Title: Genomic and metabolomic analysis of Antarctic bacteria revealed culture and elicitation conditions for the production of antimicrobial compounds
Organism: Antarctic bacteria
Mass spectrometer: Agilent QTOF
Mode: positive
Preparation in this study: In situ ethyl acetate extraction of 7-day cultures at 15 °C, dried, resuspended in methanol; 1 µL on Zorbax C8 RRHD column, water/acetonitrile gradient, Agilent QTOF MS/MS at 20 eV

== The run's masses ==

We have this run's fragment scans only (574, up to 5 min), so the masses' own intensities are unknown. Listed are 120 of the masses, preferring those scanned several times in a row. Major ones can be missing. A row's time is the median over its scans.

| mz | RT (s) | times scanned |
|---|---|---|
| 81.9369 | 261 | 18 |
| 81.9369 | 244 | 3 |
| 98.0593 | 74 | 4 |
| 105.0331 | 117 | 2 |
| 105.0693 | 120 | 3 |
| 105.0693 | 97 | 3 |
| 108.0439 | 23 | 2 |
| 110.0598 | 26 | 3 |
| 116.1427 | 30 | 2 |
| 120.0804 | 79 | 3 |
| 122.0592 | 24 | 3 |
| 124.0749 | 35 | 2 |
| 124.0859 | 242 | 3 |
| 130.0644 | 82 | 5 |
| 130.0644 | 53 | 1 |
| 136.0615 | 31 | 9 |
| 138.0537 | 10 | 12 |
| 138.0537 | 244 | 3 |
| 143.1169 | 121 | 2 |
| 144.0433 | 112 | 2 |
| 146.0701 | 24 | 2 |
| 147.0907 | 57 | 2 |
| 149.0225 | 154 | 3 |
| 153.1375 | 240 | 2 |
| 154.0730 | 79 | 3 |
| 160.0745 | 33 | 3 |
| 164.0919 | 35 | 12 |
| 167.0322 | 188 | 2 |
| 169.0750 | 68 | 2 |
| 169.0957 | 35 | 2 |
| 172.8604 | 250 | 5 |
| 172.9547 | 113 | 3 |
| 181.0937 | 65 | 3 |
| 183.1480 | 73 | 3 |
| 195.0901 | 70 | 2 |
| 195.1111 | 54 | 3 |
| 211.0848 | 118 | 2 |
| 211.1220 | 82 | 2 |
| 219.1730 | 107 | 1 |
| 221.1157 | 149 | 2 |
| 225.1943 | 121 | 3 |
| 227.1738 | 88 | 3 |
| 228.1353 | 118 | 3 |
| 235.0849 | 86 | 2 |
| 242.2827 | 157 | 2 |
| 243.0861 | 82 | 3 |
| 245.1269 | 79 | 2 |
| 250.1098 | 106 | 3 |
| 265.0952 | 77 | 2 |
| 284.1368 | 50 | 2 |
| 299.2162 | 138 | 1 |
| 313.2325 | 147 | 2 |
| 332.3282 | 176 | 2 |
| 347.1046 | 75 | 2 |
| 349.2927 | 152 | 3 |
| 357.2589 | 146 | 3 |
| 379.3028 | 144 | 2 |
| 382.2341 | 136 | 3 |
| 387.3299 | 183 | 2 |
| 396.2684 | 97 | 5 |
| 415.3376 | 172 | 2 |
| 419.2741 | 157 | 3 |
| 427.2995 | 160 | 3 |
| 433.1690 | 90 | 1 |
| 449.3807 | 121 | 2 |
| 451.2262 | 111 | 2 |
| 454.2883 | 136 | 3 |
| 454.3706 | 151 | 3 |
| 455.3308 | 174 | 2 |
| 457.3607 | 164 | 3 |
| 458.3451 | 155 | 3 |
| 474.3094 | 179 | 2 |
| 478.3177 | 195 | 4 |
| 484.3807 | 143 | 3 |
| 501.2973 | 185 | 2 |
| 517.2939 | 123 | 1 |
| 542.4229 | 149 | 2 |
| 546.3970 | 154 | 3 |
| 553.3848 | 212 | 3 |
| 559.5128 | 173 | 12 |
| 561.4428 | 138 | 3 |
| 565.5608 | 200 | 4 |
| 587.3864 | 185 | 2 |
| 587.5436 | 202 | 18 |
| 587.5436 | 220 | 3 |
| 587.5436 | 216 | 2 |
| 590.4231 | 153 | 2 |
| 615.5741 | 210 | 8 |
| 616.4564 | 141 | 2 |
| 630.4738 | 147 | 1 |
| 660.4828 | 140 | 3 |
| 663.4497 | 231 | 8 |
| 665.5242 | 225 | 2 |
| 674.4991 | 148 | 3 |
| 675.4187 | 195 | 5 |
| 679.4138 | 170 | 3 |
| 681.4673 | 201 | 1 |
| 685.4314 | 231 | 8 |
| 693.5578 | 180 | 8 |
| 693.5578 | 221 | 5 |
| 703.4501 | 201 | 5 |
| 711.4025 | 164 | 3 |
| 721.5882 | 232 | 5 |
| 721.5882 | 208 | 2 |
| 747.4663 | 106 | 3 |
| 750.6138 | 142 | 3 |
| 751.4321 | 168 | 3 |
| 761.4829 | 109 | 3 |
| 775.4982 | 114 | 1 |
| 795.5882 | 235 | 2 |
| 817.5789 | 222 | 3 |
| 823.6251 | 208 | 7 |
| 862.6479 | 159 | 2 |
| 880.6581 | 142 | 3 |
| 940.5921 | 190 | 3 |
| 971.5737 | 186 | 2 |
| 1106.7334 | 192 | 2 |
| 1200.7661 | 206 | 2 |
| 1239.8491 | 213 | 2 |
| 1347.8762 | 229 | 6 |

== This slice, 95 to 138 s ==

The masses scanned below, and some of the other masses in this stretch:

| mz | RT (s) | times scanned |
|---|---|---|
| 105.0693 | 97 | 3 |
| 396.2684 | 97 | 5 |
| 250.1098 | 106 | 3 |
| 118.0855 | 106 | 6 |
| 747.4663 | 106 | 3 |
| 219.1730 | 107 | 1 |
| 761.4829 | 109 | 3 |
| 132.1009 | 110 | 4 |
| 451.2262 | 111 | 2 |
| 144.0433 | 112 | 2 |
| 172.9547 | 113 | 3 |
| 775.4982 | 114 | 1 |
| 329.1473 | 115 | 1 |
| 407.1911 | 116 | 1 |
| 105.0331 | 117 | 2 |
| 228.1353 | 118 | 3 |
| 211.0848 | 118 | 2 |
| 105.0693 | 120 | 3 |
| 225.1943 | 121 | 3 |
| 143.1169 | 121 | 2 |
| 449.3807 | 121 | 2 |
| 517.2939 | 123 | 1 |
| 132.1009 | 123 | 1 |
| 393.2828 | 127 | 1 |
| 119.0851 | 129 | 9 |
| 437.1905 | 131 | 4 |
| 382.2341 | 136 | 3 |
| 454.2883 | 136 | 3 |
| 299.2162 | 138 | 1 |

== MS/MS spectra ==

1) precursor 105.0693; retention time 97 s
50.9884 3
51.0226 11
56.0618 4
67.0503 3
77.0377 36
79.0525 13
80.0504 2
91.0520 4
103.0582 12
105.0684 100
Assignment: Ion formula C8H9+; adduct and structure open. A better scan would help confirm this. Estimated probability 0.98.
Assigned peaks:
- 105.0684 precursor
- 79.0525 C6H7+ loss of C2H2
- 77.0377 C6H5+ loss of C2H4
- 51.0226 C4H3+ loss of C4H6

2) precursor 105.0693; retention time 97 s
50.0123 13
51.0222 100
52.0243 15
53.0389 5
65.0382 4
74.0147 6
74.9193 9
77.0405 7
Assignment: Ion formula C8H9+; adduct and structure open. Estimated probability 1.00.
Assigned peaks:
- 65.0382 C5H5+ loss of C3H4
- 53.0389 C4H5+ loss of C4H4
- 51.0222 C4H3+ loss of C4H6

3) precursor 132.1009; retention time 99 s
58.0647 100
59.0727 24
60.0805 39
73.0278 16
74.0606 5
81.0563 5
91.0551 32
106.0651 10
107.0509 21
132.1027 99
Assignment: C6H14NO2+; most likely C6H13NO2 as [M+H]+. No structure assigned. Estimated probability 0.87.
Candidates for C6H13NO2 [M+H]+, with the chance of each:
- 0.54 Beta-alanine betaine, C[N+](C)(C)CCC(=O)[O-]
- 0.46 something else
Assigned peaks:
- 132.1027 precursor
- 74.0606 C3H8NO+ loss of C3H6O
- 73.0278 C3H5O2+ loss of C3H9N
- 60.0805 C3H10N+ loss of C3H4O2
- 58.0647 C3H8N+ loss of C3H6O2

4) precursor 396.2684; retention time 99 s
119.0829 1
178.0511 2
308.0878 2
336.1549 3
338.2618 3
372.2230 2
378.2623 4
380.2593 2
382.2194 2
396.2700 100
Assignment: No confident match or formula.

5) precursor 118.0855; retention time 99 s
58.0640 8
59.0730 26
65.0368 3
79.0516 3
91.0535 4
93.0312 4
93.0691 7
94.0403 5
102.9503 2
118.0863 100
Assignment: Ion formula C5H12NO2+; adduct and structure open. Estimated probability 0.98. Class: Carboxylic acids and derivatives.
Assigned peaks:
- 118.0863 precursor
- 65.0368 C5H5+ loss of 2 H2O + NH3
- 58.0640 C3H8N+ loss of C2H4O2

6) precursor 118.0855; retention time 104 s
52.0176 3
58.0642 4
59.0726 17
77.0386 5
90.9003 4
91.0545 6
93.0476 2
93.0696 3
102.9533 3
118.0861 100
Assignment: Ion formula C5H12NO2+; adduct and structure open.

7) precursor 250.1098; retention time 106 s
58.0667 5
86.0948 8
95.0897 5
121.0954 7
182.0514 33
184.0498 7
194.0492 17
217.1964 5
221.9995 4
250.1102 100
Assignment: Ion formula C11H16N5S+; adduct and structure open. A better scan would help confirm this.

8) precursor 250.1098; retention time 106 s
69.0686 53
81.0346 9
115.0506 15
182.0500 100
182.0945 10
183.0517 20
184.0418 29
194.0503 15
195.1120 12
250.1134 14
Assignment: C11H16N5S+; most likely C11H15N5S as [M+H]+. No structure assigned. Estimated probability 0.87. Class: Imidazopyrimidines. A better scan would help confirm this.
Candidates for C11H15N5S [M+H]+, with the chance of each:
- 0.22 N-(3-methylbut-2-enyl)-2-methylsulfanyl-7H-purin-6-amine, CSc1nc(NCC=C(C)C)c2[nH]cnc2n1
- 0.78 something else
Assigned peaks:
- 250.1134 precursor
- 194.0503 C7H8N5S+ loss of C4H8
- 182.0500 C6H8N5S+ loss of C5H8
- 69.0686 C5H9+ loss of C6H7N5S

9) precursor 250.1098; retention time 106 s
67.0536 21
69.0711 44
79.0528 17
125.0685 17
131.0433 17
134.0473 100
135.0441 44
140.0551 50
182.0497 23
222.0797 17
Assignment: C11H16N5S+; most likely C11H15N5S as [M+H]+. No structure assigned. Estimated probability 0.86. Class: Imidazopyrimidines. A better scan would help confirm this.
Candidates for C11H15N5S [M+H]+, with the chance of each:
- 0.22 N-(3-methylbut-2-enyl)-2-methylsulfanyl-7H-purin-6-amine, CSc1nc(NCC=C(C)C)c2[nH]cnc2n1
- 0.78 something else
Assigned peaks:
- 222.0797 C9H12N5S+ loss of C2H4
- 182.0497 C6H8N5S+ loss of C5H8
- 134.0473 C5H4N5+ loss of C6H12S
- 79.0528 C6H7+ loss of C5H9N5S
- 69.0711 C5H9+ loss of C6H7N5S
- 67.0536 C5H7+ loss of C6H9N5S

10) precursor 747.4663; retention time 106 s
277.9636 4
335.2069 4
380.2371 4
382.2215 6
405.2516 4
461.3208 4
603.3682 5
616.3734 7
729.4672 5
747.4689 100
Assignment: Tentative formulas, best first: C48H63N2O5+, score 0.10.

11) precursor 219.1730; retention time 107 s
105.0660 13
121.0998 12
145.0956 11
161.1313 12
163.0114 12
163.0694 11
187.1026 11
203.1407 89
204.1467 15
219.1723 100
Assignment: Ion formula C15H23O+; adduct and structure open. Estimated probability 0.99.
Assigned peaks:
- 219.1723 precursor
- 203.1407 C14H19O+ loss of CH4
- 161.1313 C12H17+ loss of C3H6O
- 121.0998 C9H13+ loss of C6H10O

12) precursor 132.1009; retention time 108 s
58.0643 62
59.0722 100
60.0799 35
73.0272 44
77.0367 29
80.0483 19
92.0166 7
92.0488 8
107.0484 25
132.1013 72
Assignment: C6H14NO2+; most likely C6H13NO2 as [M+H]+. No structure assigned. Estimated probability 0.88.
Candidates for C6H13NO2 [M+H]+, with the chance of each:
- 0.54 Beta-alanine betaine, C[N+](C)(C)CCC(=O)[O-]
- 0.46 something else
Assigned peaks:
- 132.1013 precursor
- 80.0483 C5H6N+
- 73.0272 C3H5O2+ loss of C3H9N
- 60.0799 C3H10N+ loss of C3H4O2
- 58.0643 C3H8N+ loss of C3H6O2

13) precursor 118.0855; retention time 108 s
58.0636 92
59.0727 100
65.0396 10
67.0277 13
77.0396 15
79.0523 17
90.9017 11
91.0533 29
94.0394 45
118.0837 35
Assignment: Ion formula C5H12NO2+; adduct and structure open. Estimated probability 0.96. Class: Carboxylic acids and derivatives.
Assigned peaks:
- 65.0396 C5H5+ loss of 2 H2O + NH3
- 58.0636 C3H8N+ loss of C2H4O2

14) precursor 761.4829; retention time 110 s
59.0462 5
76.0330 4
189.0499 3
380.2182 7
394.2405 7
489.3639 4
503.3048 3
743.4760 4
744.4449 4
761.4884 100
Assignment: Neutral losses: H2O to 743.4760.

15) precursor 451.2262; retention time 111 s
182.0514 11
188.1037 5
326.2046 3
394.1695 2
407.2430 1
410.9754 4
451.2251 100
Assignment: Ion formula C22H36NaO8+; adduct and structure open. Another ion of the same compound would help confirm this.

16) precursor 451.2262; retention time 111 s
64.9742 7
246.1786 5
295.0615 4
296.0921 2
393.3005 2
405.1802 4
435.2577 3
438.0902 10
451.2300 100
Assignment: Ion formula C22H36NaO8+; adduct and structure open. Another ion of the same compound would help confirm this.

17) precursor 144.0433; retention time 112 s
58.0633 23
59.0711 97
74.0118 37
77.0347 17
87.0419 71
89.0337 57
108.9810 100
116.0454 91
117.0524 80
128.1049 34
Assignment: Ion formula C9H6NO+; adduct and structure open. A better scan would help confirm this. Much of the strong signal is not assigned to this ion.

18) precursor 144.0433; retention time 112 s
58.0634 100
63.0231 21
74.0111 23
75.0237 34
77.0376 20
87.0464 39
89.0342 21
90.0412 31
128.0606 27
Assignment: Ion formula C9H6NO+; adduct and structure open. A better scan would help confirm this. Much of the strong signal is not assigned to this ion.

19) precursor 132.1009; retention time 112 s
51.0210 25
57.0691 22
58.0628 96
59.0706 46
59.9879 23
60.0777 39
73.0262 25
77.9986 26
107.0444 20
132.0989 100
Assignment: Neutral losses: C2H5NO2 to 57.0691. Small ions: 57.0691 C4H9+.

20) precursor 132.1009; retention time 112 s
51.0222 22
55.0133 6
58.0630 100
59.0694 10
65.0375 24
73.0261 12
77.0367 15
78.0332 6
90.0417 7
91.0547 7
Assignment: Ion formula C6H14NO2+; adduct and structure open. A better scan would help confirm this. Much of the strong signal is not assigned to this ion.

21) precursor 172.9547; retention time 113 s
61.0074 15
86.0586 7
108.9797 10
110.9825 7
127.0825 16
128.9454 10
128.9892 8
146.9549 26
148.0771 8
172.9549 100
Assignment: Tentative composition C7H3Cl2O+. A better scan would help confirm this.

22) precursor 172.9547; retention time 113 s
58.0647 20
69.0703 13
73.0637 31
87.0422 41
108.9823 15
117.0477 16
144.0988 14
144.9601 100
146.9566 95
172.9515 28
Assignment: Tentative composition C7H3Cl2O+. A better scan would help confirm this. Much of the strong signal is not assigned to this ion.

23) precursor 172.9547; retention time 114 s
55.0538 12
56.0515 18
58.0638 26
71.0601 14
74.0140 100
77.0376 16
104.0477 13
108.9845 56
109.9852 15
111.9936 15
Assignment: Unassigned.

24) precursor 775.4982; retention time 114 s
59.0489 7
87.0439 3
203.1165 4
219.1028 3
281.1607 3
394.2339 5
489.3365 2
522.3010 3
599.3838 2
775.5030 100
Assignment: Small ions: 87.0439 C4H7O2+, 59.0489 C3H7O+.

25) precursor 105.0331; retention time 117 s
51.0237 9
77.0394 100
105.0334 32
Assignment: Tentative composition C7H5O+. A better scan would help confirm this. Estimated probability 0.78.
Assigned peaks:
- 105.0334 precursor
- 77.0394 C6H5+ loss of CO
- 51.0237 C4H3+ loss of C3H2O

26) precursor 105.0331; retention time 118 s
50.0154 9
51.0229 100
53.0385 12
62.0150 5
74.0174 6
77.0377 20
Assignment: Tentative composition C7H5O+. Estimated probability 0.85.
Assigned peaks:
- 77.0377 C6H5+ loss of CO
- 51.0229 C4H3+ loss of C3H2O

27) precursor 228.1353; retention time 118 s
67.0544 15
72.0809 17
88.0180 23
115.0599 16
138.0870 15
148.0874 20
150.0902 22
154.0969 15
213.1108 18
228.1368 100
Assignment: C13H19NNaO+; most likely C13H19NO as [M+Na]+. No structure assigned. Another ion of the same compound would help confirm this. Estimated probability 0.85.
Assigned peaks:
- 228.1368 precursor
- 150.0902 C9H12NO+ loss of C4H7Na
- 138.0870 C6H13NNaO+ loss of C7H6
- 72.0809 C4H10N+ loss of C9H9NaO
- 67.0544 C5H7+ loss of C8H12NNaO

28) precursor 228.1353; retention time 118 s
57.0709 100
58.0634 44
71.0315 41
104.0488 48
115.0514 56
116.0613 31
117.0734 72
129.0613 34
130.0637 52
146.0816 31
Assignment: C13H19NNaO+; most likely C13H19NO as [M+Na]+. No structure assigned. Another ion of the same compound would help confirm this. Estimated probability 0.85.
Assigned peaks:
- 104.0488 C7H6N+ loss of C6H13NaO
- 58.0634 C3H8N+ loss of C10H11NaO
- 57.0709 C4H9+ loss of C9H10NNaO

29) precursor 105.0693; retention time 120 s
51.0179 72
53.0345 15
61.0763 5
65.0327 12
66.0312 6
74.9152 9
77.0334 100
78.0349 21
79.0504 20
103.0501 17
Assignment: Tentative composition C8H9+. A better scan would help confirm this. Much of the strong signal is not assigned to this ion.

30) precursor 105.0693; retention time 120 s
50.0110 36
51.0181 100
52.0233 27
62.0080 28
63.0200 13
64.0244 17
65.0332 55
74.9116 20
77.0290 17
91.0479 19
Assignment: Tentative composition C8H9+. Much of the strong signal is not assigned to this ion.

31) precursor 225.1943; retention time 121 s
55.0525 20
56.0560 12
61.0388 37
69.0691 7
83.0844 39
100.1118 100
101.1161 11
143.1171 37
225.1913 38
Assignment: Neutral formula C13H24N2O ([M+H]+); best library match Dicyclohexylurea, SMILES O=C(NC1CCCCC1)NC1CCCCC1. No standard was run, so an isomer is possible. Belongs to Organic carbonic acids and derivatives.
Assigned peaks:
- 143.1171 C7H15N2O+ (piece *NC(=O)NC1CCCCC1)
- 100.1118 C6H14N+ (piece *NC1CCCCC1)
- 83.0844 C6H11+ (piece *C1CCCCC1)
- 55.0525 C4H7+ loss of C9H18N2O

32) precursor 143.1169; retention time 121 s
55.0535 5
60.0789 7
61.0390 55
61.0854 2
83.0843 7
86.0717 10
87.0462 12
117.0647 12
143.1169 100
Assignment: Ion formula C7H15N2O+; adduct and structure open. May be an in-source fragment. Estimated probability 1.00.
Assigned peaks:
- 143.1169 precursor
- 83.0843 C6H11+ loss of CH4N2O
- 60.0789 C3H10N+ loss of C4H5NO
- 55.0535 C4H7+ loss of C3H8N2O

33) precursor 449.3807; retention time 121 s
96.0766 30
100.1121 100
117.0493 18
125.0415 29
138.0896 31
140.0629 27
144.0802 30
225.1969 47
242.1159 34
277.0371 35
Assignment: Appears at about the same time as scan 31, and the two masses fit one molecule, C13H24N2O, as [M+H]+ there and [2M+H]+ here. [2M+H]+ of C13H24N2O; a weak lead is Dicyclohexylurea, O=C(NC1CCCCC1)NC1CCCCC1 or something close to it. Another ion of the same compound would help confirm this. Estimated probability 0.58.
Assigned peaks:
- 242.1159 C15H16NO2+
- 225.1969 C13H25N2O+
- 144.0802 C10H10N+
- 100.1121 C6H14N+

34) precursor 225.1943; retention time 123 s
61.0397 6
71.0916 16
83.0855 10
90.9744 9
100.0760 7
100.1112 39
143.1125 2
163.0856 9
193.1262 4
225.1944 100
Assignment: [M+H]+ of C13H24N2O; best candidate, uncertain: Dicyclohexylurea, O=C(NC1CCCCC1)NC1CCCCC1. Estimated probability 0.66. Class: Organic carbonic acids and derivatives.
Candidates for C13H24N2O [M+H]+, with the chance of each:
- 0.66 Dicyclohexylurea, O=C(NC1CCCCC1)NC1CCCCC1
- 0.34 something else
Assigned peaks:
- 225.1944 precursor
- 100.1112 C6H14N+ loss of C7H11NO
- 100.0760 C5H10NO+ loss of C8H15N
- 83.0855 C6H11+ loss of C7H14N2O

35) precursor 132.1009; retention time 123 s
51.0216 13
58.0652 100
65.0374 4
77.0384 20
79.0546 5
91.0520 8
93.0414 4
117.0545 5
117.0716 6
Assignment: C6H14NO2+; most likely C6H13NO2 as [M+H]+. No structure assigned. A better scan would help confirm this. Estimated probability 0.82.
Assigned peaks:
- 79.0546 C6H7+ loss of 2 H2O + NH3
- 65.0374 C5H5+
- 58.0652 C3H8N+ loss of C3H6O2
- 51.0216 C4H3+

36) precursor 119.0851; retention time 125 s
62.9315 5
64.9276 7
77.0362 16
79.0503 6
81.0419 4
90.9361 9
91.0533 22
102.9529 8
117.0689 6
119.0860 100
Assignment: Ion formula C9H11+; adduct and structure open.

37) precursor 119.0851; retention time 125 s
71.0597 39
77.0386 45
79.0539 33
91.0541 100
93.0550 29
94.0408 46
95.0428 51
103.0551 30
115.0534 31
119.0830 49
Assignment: Ion formula C9H11+; adduct and structure open.

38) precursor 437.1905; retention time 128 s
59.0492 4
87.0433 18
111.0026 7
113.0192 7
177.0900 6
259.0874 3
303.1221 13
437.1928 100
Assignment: Tentative composition C24H30NaO6+. Another ion of the same compound would help confirm this. Estimated probability 0.74.
Assigned peaks:
- 437.1928 precursor
- 177.0900 C11H13O2+
- 113.0192 C3H6NaO3+
- 87.0433 C4H7O2+
- 59.0492 C3H7O+

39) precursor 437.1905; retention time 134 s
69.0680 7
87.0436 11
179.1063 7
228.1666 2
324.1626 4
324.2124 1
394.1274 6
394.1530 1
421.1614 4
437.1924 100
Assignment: Tentative composition C24H30NaO6+. Another ion of the same compound would help confirm this. Estimated probability 0.78.
Assigned peaks:
- 437.1924 precursor
- 421.1614 C23H26NaO6+ loss of CH4
- 179.1063 C11H15O2+
- 87.0436 C4H7O2+
- 69.0680 C5H9+

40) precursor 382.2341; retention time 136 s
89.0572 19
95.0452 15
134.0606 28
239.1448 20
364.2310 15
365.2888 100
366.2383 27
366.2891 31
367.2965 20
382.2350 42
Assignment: Tentative composition C24H32NO3+. A better scan would help confirm this. Much of the strong signal is not assigned to this ion.

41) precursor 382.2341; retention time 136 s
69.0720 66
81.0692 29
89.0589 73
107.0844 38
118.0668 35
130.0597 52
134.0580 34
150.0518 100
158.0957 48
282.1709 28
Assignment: Ion formula C24H32NO3+; adduct and structure open. A better scan would help confirm this. Much of the strong signal is not assigned to this ion.

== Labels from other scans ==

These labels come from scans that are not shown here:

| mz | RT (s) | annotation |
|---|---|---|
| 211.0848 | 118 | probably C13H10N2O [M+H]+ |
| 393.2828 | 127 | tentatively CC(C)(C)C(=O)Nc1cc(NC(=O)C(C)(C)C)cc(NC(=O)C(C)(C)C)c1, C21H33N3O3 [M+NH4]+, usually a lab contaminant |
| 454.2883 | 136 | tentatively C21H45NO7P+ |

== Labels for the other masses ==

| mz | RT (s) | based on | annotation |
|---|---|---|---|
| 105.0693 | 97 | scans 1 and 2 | probably C8H9+ |
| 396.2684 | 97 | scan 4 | not assigned |
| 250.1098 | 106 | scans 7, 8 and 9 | probably C11H15N5S [M+H]+ |
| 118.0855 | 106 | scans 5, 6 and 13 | C5H12NO2+ |
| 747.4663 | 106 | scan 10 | not assigned |
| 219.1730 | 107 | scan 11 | C15H23O+ |
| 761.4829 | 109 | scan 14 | not assigned |
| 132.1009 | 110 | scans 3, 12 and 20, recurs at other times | probably C6H13NO2 [M+H]+ (perhaps background, or a peak's tail) |
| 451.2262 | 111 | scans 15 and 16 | probably C22H36NaO8+ |
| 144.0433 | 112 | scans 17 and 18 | probably C9H6NO+ (the spectrum may be mixed) |
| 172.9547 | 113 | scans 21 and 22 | tentatively C7H3Cl2O+ |
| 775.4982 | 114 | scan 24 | not assigned |
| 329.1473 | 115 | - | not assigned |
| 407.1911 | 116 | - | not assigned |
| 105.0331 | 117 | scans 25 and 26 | tentatively C7H5O+ |
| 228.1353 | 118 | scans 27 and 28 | probably C13H19NO [M+Na]+ |
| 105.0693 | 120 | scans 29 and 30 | tentatively C8H9+ (the spectrum may be mixed) |
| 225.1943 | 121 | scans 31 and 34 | putatively Dicyclohexylurea, C13H24N2O [M+H]+, usually a lab contaminant |
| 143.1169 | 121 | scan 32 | C7H15N2O+ |
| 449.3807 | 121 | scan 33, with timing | probably [2M+H]+ of the molecule that gives 225.1943 (putatively Dicyclohexylurea), usually a lab contaminant |
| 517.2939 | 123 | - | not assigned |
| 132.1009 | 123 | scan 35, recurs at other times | probably C6H13NO2 [M+H]+ (perhaps background, or a peak's tail) |
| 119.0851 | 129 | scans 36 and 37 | probably C9H11+ |
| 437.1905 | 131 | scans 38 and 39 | tentatively C24H30NaO6+ |
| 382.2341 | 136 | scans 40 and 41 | tentatively C24H32NO3+ (the spectrum may be mixed) |
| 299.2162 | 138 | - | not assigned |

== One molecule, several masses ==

- At 121 s, 2 masses probably come from one molecule, putatively Dicyclohexylurea (C13H24N2O), usually a lab contaminant: 225.1943 [M+H]+ and 449.3807 [2M+H]+.